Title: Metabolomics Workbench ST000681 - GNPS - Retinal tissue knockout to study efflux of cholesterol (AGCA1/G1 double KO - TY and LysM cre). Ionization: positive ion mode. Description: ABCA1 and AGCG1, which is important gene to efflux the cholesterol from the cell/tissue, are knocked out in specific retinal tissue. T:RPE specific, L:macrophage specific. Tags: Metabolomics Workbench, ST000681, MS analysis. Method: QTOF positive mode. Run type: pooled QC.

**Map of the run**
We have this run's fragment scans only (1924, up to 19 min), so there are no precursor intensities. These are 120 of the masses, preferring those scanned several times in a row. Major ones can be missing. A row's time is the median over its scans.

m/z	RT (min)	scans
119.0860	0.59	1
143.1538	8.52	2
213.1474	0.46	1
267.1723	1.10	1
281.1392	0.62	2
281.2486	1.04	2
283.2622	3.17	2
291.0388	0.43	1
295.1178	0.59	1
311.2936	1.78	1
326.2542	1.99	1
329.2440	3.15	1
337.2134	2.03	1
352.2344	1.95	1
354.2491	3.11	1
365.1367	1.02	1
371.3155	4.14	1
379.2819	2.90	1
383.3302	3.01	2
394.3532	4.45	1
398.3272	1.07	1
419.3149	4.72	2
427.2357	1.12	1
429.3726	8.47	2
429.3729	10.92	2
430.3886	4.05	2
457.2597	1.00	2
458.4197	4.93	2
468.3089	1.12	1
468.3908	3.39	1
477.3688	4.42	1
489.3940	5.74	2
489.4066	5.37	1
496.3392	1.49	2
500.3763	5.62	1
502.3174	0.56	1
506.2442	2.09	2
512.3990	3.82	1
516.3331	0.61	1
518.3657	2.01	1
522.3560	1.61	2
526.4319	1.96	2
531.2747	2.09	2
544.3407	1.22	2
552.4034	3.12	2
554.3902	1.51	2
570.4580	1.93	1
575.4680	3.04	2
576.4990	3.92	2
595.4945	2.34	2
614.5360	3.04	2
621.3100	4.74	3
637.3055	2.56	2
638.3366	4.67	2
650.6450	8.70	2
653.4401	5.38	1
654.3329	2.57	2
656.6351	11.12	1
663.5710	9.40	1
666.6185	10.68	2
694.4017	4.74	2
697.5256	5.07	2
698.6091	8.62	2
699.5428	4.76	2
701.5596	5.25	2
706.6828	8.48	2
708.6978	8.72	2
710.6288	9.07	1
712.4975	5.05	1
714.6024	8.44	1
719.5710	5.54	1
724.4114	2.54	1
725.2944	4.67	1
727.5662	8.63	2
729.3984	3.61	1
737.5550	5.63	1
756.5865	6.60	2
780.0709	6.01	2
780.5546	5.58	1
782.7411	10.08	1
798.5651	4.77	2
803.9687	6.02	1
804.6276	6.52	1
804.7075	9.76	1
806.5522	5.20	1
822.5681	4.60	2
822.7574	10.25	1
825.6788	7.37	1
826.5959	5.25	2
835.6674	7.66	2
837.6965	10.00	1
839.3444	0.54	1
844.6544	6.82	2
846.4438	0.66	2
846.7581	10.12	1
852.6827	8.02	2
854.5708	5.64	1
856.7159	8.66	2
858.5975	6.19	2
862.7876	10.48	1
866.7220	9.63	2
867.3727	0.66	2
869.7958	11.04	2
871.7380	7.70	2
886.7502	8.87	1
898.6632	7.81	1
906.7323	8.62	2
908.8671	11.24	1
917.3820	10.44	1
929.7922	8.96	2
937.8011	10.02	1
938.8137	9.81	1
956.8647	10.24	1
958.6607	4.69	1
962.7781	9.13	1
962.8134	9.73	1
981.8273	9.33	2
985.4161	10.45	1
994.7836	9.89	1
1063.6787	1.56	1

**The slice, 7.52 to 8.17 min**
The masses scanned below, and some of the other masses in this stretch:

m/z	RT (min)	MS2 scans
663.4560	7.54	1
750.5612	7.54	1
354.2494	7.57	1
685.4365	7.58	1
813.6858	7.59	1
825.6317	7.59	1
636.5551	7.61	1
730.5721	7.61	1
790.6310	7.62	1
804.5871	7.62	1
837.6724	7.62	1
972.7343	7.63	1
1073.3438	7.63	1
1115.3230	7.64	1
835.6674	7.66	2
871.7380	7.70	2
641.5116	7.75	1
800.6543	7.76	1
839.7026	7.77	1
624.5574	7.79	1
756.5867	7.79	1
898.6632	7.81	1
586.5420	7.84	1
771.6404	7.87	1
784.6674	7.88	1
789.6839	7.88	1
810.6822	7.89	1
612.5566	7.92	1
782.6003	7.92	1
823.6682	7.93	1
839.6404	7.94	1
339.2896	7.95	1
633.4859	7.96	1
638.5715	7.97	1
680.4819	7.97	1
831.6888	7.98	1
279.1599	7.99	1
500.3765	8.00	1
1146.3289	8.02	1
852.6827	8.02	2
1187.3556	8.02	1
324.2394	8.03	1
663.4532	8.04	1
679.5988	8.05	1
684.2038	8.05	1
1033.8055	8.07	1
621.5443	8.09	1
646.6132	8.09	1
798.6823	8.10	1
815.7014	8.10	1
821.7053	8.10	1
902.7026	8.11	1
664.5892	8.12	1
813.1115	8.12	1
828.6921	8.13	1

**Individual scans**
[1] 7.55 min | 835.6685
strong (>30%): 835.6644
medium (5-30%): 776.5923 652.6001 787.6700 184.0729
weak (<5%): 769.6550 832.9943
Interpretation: Lipid SM 42:2;O2 (C47H93N2O6P, [M+Na]+); chains and positions are not fixed. Confidence 0.92.
Peak assignments: m/z 776.5923 C44H84NNaO6P+ (C3H9N lost); m/z 835.6644 C47H93N2NaO6P+ (precursor)

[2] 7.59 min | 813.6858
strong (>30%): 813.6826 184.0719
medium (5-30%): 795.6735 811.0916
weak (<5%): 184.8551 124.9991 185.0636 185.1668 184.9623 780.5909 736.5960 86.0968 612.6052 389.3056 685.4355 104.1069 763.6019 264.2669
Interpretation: Elutes with scan 1, and together they fit one molecule, C47H93N2O6P, as [M+Na]+ there and [M+H]+ here. Level 3: SM 42:2;O2 | C47H93N2O6P | [M+H]+. Only the total of carbons and double bonds is known.
Peak assignments: m/z 184.0719 C5H15NO4P+; m/z 795.6735 C47H92N2O5P+ (H2O lost); m/z 813.6826 C47H94N2O6P+ (precursor)

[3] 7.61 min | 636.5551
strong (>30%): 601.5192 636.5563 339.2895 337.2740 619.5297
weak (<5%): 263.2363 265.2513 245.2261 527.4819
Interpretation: diacylglycerol; DG 18:1_18:2; C39H70O5; [M+NH4]+.
Peak assignments: m/z 263.2363 C18H31O+; m/z 337.2740 C21H37O3+; m/z 339.2895 C21H39O3+; m/z 601.5192 C39H69O4+ (H2O + NH3 lost); m/z 619.5297 C39H71O5+ (NH3 lost); m/z 636.5563 C39H74NO5+ (precursor)

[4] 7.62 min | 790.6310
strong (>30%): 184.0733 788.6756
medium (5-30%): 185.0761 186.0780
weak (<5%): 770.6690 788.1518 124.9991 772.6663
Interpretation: Lipid: PC 36:0 (C44H88NO8P, [M+H]+).
Peak assignments: m/z 184.0733 C5H15NO4P+

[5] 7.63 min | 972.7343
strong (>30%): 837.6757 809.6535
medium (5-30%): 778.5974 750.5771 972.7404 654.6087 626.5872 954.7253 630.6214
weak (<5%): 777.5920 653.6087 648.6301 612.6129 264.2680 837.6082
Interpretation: Probably Hex2Cer 42:2;O2, C54H101NO13, as [M+H]+. Confidence 0.71.
Peak assignments: m/z 626.5872 C42H76NO2+; m/z 630.6214 C42H80NO2+; m/z 778.5974 C42H84NO11+; m/z 809.6535 C48H89O9+; m/z 837.6757 C50H93O9+; m/z 954.7253 C54H100NO12+ (H2O lost); m/z 972.7404 C54H102NO13+ (precursor)

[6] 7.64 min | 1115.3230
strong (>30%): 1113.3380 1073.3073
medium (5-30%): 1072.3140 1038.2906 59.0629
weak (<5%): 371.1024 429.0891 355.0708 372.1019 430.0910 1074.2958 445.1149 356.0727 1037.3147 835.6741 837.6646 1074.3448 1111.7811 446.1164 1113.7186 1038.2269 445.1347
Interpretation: Losses from the precursor: C2H2O to 1073.3073, HNCO to 1072.3140.

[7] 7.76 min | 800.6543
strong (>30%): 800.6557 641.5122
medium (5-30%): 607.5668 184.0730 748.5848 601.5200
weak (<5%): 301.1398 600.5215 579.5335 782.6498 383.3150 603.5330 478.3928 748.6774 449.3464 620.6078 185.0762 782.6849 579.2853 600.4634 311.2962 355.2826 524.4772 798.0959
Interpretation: Lipid: PC O-38:2 (C46H90NO7P, [M+H]+).
Peak assignments: m/z 184.0730 C5H15NO4P+; m/z 301.1398 C11H26O7P+; m/z 607.5668 C39H75O4+; m/z 800.6557 C46H91NO7P+ (precursor)

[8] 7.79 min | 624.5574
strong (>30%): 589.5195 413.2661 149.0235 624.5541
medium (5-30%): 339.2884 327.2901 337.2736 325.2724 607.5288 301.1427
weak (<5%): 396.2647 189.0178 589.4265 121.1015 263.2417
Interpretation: The ion is C38H74NO5+. Confidence 0.98. Class: Glycerolipids.
Peak assignments: m/z 149.0235 C8H5O3+; m/z 325.2724 C20H37O3+; m/z 327.2901 C20H39O3+; m/z 337.2736 C21H37O3+; m/z 339.2884 C21H39O3+; m/z 589.5195 C38H69O4+ (H2O + NH3 lost); m/z 607.5288 C38H71O5+ (NH3 lost); m/z 624.5541 C38H74NO5+ (precursor)

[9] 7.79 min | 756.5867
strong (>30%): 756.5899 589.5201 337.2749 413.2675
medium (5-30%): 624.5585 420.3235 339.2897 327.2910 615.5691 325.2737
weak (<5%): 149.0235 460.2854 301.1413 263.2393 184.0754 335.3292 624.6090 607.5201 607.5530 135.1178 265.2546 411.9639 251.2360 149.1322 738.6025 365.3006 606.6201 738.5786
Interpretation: Lipid PE O-38:3 (C43H82NO7P, [M+H]+); chains and positions are not fixed. Confidence 0.93.
Peak assignments: m/z 149.0235 C8H5O3+; m/z 325.2737 C20H37O3+; m/z 337.2749 C21H37O3+; m/z 339.2897 C21H39O3+; m/z 420.3235 C22H47NO4P+; m/z 589.5201 C38H69O4+; m/z 615.5691 C41H75O3+; m/z 756.5899 C43H83NO7P+ (precursor)

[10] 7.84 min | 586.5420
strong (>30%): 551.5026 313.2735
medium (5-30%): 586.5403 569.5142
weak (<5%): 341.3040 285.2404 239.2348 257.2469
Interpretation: [M+NH4]+ of DG 16:0_16:0, C35H68O5 (rule-based lipid annotation).
Peak assignments: m/z 313.2735 C19H37O3+; m/z 551.5026 C35H67O4+ (H2O + NH3 lost); m/z 569.5142 C35H69O5+ (NH3 lost); m/z 586.5403 C35H72NO5+ (precursor)

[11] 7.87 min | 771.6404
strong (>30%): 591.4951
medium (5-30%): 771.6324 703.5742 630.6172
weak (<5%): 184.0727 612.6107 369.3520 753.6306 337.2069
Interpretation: Best ion formula, uncertain: C44H88N2O6P+.

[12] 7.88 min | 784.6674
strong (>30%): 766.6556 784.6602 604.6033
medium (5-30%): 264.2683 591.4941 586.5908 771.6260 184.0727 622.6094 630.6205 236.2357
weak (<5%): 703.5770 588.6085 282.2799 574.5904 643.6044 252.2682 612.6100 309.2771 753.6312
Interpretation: Likely formula C46H89NO8 ([M+H]+, ion C46H90NO8+). Confidence 0.98. Class: Sphingolipids.
Peak assignments: m/z 236.2357 C16H30N+; m/z 264.2683 C18H34N+; m/z 586.5908 C40H76NO+; m/z 604.6033 C40H78NO2+; m/z 622.6094 C40H80NO3+; m/z 630.6205 C42H80NO2+; m/z 766.6556 C46H88NO7+ (H2O lost); m/z 784.6602 C46H90NO8+ (precursor)

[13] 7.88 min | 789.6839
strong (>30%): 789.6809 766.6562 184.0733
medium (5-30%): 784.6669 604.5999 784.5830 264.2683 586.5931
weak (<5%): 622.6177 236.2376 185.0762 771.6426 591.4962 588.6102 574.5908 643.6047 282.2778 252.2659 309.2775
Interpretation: SM 40:0;O2, C45H93N2O6P, [M+H]+; sphingomyelin by its class-specific fragments.
Peak assignments: m/z 184.0733 C5H15NO4P+; m/z 236.2376 C16H30N+; m/z 264.2683 C18H34N+; m/z 604.5999 C40H78NO2+; m/z 789.6809 C45H94N2O6P+ (precursor)

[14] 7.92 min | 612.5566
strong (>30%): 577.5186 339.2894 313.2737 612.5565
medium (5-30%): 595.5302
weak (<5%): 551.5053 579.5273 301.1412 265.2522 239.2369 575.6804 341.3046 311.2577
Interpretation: Level 3: DG 16:0_18:1 | C37H70O5 | [M+NH4]+.
Peak assignments: m/z 313.2737 C19H37O3+; m/z 339.2894 C21H39O3+; m/z 577.5186 C37H69O4+ (H2O + NH3 lost); m/z 595.5302 C37H71O5+ (NH3 lost); m/z 612.5565 C37H74NO5+ (precursor)

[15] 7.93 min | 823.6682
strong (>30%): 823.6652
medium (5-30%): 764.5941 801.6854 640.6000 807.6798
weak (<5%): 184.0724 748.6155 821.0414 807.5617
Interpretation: Likely formula C46H93N2O6P ([M+Na]+, ion C46H93N2NaO6P+). Confidence 0.94. Class: Sphingolipids.
Peak assignments: m/z 764.5941 C43H84NNaO6P+ (C3H9N lost); m/z 823.6652 C46H93N2NaO6P+ (precursor)

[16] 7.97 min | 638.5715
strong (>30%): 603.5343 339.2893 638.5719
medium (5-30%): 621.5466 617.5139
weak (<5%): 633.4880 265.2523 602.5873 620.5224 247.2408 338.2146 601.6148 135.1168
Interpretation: diacylglycerol; DG 18:1_18:1; C39H72O5; [M+NH4]+.
Peak assignments: m/z 339.2893 C21H39O3+; m/z 603.5343 C39H71O4+ (H2O + NH3 lost); m/z 621.5466 C39H73O5+ (NH3 lost); m/z 638.5719 C39H76NO5+ (precursor)

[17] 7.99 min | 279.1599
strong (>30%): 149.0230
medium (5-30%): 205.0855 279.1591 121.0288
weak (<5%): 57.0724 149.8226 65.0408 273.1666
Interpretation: Likely formula C16H22O4 ([M+H]+, ion C16H23O4+). Confidence 0.97. Class: Benzene and substituted derivatives.
Chance of each structure for C16H22O4 [M+H]+: 0.46 Octyl hydrogen phthalate, CCCCCCCCOC(=O)c1ccccc1C(=O)O; 0.10 Dibutyl phthalate, CCCCOC(=O)c1ccccc1C(=O)OCCCC; 0.04 Butyl isobutyl phthalate, CCCCOC(=O)c1ccccc1C(=O)OCC(C)C; 0.03 Diisobutyl phthalate, CC(C)COC(=O)c1ccccc1C(=O)OCC(C)C; 0.37 none of these
Peak assignments: m/z 121.0288 C7H5O2+; m/z 149.0230 C8H5O3+; m/z 205.0855 C12H13O3+ (C4H10O lost); m/z 279.1591 C16H23O4+ (precursor)

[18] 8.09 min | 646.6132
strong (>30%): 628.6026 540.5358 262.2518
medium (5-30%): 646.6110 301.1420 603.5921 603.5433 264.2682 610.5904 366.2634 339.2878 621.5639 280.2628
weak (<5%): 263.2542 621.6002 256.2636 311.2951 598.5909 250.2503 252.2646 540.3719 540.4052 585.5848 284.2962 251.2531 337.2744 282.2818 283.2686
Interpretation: The ion is C42H80NO3+. Confidence 0.97.
Peak assignments: m/z 262.2518 C18H32N+; m/z 264.2682 C18H34N+; m/z 280.2628 C18H34NO+; m/z 339.2878 C21H39O3+; m/z 540.5358 C34H70NO3+; m/z 610.5904 C42H76NO+ (2 H2O lost); m/z 628.6026 C42H78NO2+ (H2O lost); m/z 646.6110 C42H80NO3+ (precursor)

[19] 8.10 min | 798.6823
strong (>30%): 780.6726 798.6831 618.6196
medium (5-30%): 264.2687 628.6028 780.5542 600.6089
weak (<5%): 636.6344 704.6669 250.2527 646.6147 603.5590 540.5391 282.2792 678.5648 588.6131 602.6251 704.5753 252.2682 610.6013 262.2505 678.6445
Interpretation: Likely formula C47H91NO8 ([M+H]+, ion C47H92NO8+). Confidence 0.98. Class: Sphingolipids.
Peak assignments: m/z 264.2687 C18H34N+; m/z 600.6089 C41H78NO+; m/z 618.6196 C41H80NO2+; m/z 780.6726 C47H90NO7+ (H2O lost); m/z 798.6831 C47H92NO8+ (precursor)

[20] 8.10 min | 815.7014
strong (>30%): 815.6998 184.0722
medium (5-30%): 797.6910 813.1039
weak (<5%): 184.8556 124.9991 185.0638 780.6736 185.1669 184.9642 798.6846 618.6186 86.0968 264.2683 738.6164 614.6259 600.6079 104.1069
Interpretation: [M+H]+ of SM 42:1;O2, C47H95N2O6P (rule-based lipid annotation).
Peak assignments: m/z 184.0722 C5H15NO4P+; m/z 797.6910 C47H94N2O5P+ (H2O lost); m/z 815.6998 C47H96N2O6P+ (precursor)

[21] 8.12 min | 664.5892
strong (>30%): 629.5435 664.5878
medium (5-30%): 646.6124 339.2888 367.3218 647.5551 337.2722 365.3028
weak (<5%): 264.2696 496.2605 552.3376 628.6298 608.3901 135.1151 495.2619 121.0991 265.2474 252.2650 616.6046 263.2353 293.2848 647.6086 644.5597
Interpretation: The ion is C41H78NO5+. This scan alone may not settle the call.

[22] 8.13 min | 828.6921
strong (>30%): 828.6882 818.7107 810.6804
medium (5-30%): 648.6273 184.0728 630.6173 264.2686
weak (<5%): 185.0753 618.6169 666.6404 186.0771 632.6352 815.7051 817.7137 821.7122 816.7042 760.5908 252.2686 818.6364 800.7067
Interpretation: Best ion formula, uncertain: C48H94NO9+. Confidence 0.83.
Peak assignments: m/z 264.2686 C18H34N+; m/z 630.6173 C42H80NO2+; m/z 648.6273 C42H82NO3+; m/z 810.6804 C48H92NO8+ (H2O lost); m/z 828.6882 C48H94NO9+ (precursor)

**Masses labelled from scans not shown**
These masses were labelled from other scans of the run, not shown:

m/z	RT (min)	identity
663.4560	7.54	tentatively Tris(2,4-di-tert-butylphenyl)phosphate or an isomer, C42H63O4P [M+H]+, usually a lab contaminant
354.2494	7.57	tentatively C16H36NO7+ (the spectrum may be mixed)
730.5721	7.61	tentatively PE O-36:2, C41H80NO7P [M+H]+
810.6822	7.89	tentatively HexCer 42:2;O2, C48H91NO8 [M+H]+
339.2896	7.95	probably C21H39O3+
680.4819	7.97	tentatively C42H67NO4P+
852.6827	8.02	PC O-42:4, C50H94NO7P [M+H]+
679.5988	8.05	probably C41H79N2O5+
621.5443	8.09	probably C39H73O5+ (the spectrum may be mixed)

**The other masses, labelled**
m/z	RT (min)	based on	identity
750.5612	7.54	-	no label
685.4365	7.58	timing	probably [M+Na]+ of the molecule that gives 663.4560 (tentatively Tris(2,4-di-tert-butylphenyl)phosphate or an isomer), usually a lab contaminant
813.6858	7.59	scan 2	SM 42:2;O2, C47H93N2O6P [M+H]+
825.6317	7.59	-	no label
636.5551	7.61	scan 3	DG 18:1_18:2, C39H70O5 [M+NH4]+
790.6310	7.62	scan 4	PC 36:0, C44H88NO8P [M+H]+
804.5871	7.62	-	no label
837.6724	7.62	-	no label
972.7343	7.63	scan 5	likely Hex2Cer 42:2;O2, C54H101NO13 [M+H]+
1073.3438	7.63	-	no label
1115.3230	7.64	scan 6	no label
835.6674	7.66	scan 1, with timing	probably [M+Na]+ of the molecule that gives 813.6858 (SM 42:2;O2)
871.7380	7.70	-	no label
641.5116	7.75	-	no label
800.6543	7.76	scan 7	PC O-38:2, C46H90NO7P [M+H]+
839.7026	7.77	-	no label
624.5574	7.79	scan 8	C38H74NO5+
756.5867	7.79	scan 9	PE O-38:3, C43H82NO7P [M+H]+
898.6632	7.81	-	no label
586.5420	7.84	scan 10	DG 16:0_16:0, C35H68O5 [M+NH4]+
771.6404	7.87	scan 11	tentatively C44H88N2O6P+
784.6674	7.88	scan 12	probably C46H89NO8 [M+H]+
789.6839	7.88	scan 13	SM 40:0;O2, C45H93N2O6P [M+H]+
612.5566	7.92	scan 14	DG 16:0_18:1, C37H70O5 [M+NH4]+
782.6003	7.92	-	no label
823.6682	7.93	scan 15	probably C46H93N2O6P [M+Na]+
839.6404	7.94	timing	probably [M+K]+ of the molecule that gives 823.6682 (C46H93N2O6P)
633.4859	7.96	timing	probably [M+K]+ of the molecule that gives 612.5566 (DG 16:0_18:1)
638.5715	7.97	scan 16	DG 18:1_18:1, C39H72O5 [M+NH4]+
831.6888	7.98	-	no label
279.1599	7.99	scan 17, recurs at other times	probably C16H22O4 [M+H]+ (perhaps background, or a peak's tail)
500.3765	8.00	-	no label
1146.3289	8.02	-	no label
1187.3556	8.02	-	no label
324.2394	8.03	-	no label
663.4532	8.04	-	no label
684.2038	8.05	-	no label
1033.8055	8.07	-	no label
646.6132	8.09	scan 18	C42H80NO3+
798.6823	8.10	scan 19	probably C47H91NO8 [M+H]+
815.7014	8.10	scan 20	SM 42:1;O2, C47H95N2O6P [M+H]+
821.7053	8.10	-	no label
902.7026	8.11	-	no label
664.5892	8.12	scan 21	probably C41H78NO5+
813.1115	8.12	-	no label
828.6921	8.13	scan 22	tentatively C48H94NO9+

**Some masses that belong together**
- At 7.54 min, 2 masses probably come from one molecule, tentatively Tris(2,4-di-tert-butylphenyl)phosphate or an isomer (C42H63O4P), usually a lab contaminant: 663.4560 [M+H]+ and 685.4365 [M+Na]+.
- At 7.59 min, 2 masses probably come from one molecule, SM 42:2;O2 (C47H93N2O6P): 813.6858 [M+H]+ and 835.6674 [M+Na]+.
- At 7.92 min, 2 masses probably come from one molecule, DG 16:0_18:1 (C37H70O5): 612.5566 [M+NH4]+ and 633.4859 [M+K]+.
- At 7.93 min, 2 masses probably come from one molecule, C46H93N2O6P: 823.6682 [M+Na]+ and 839.6404 [M+K]+.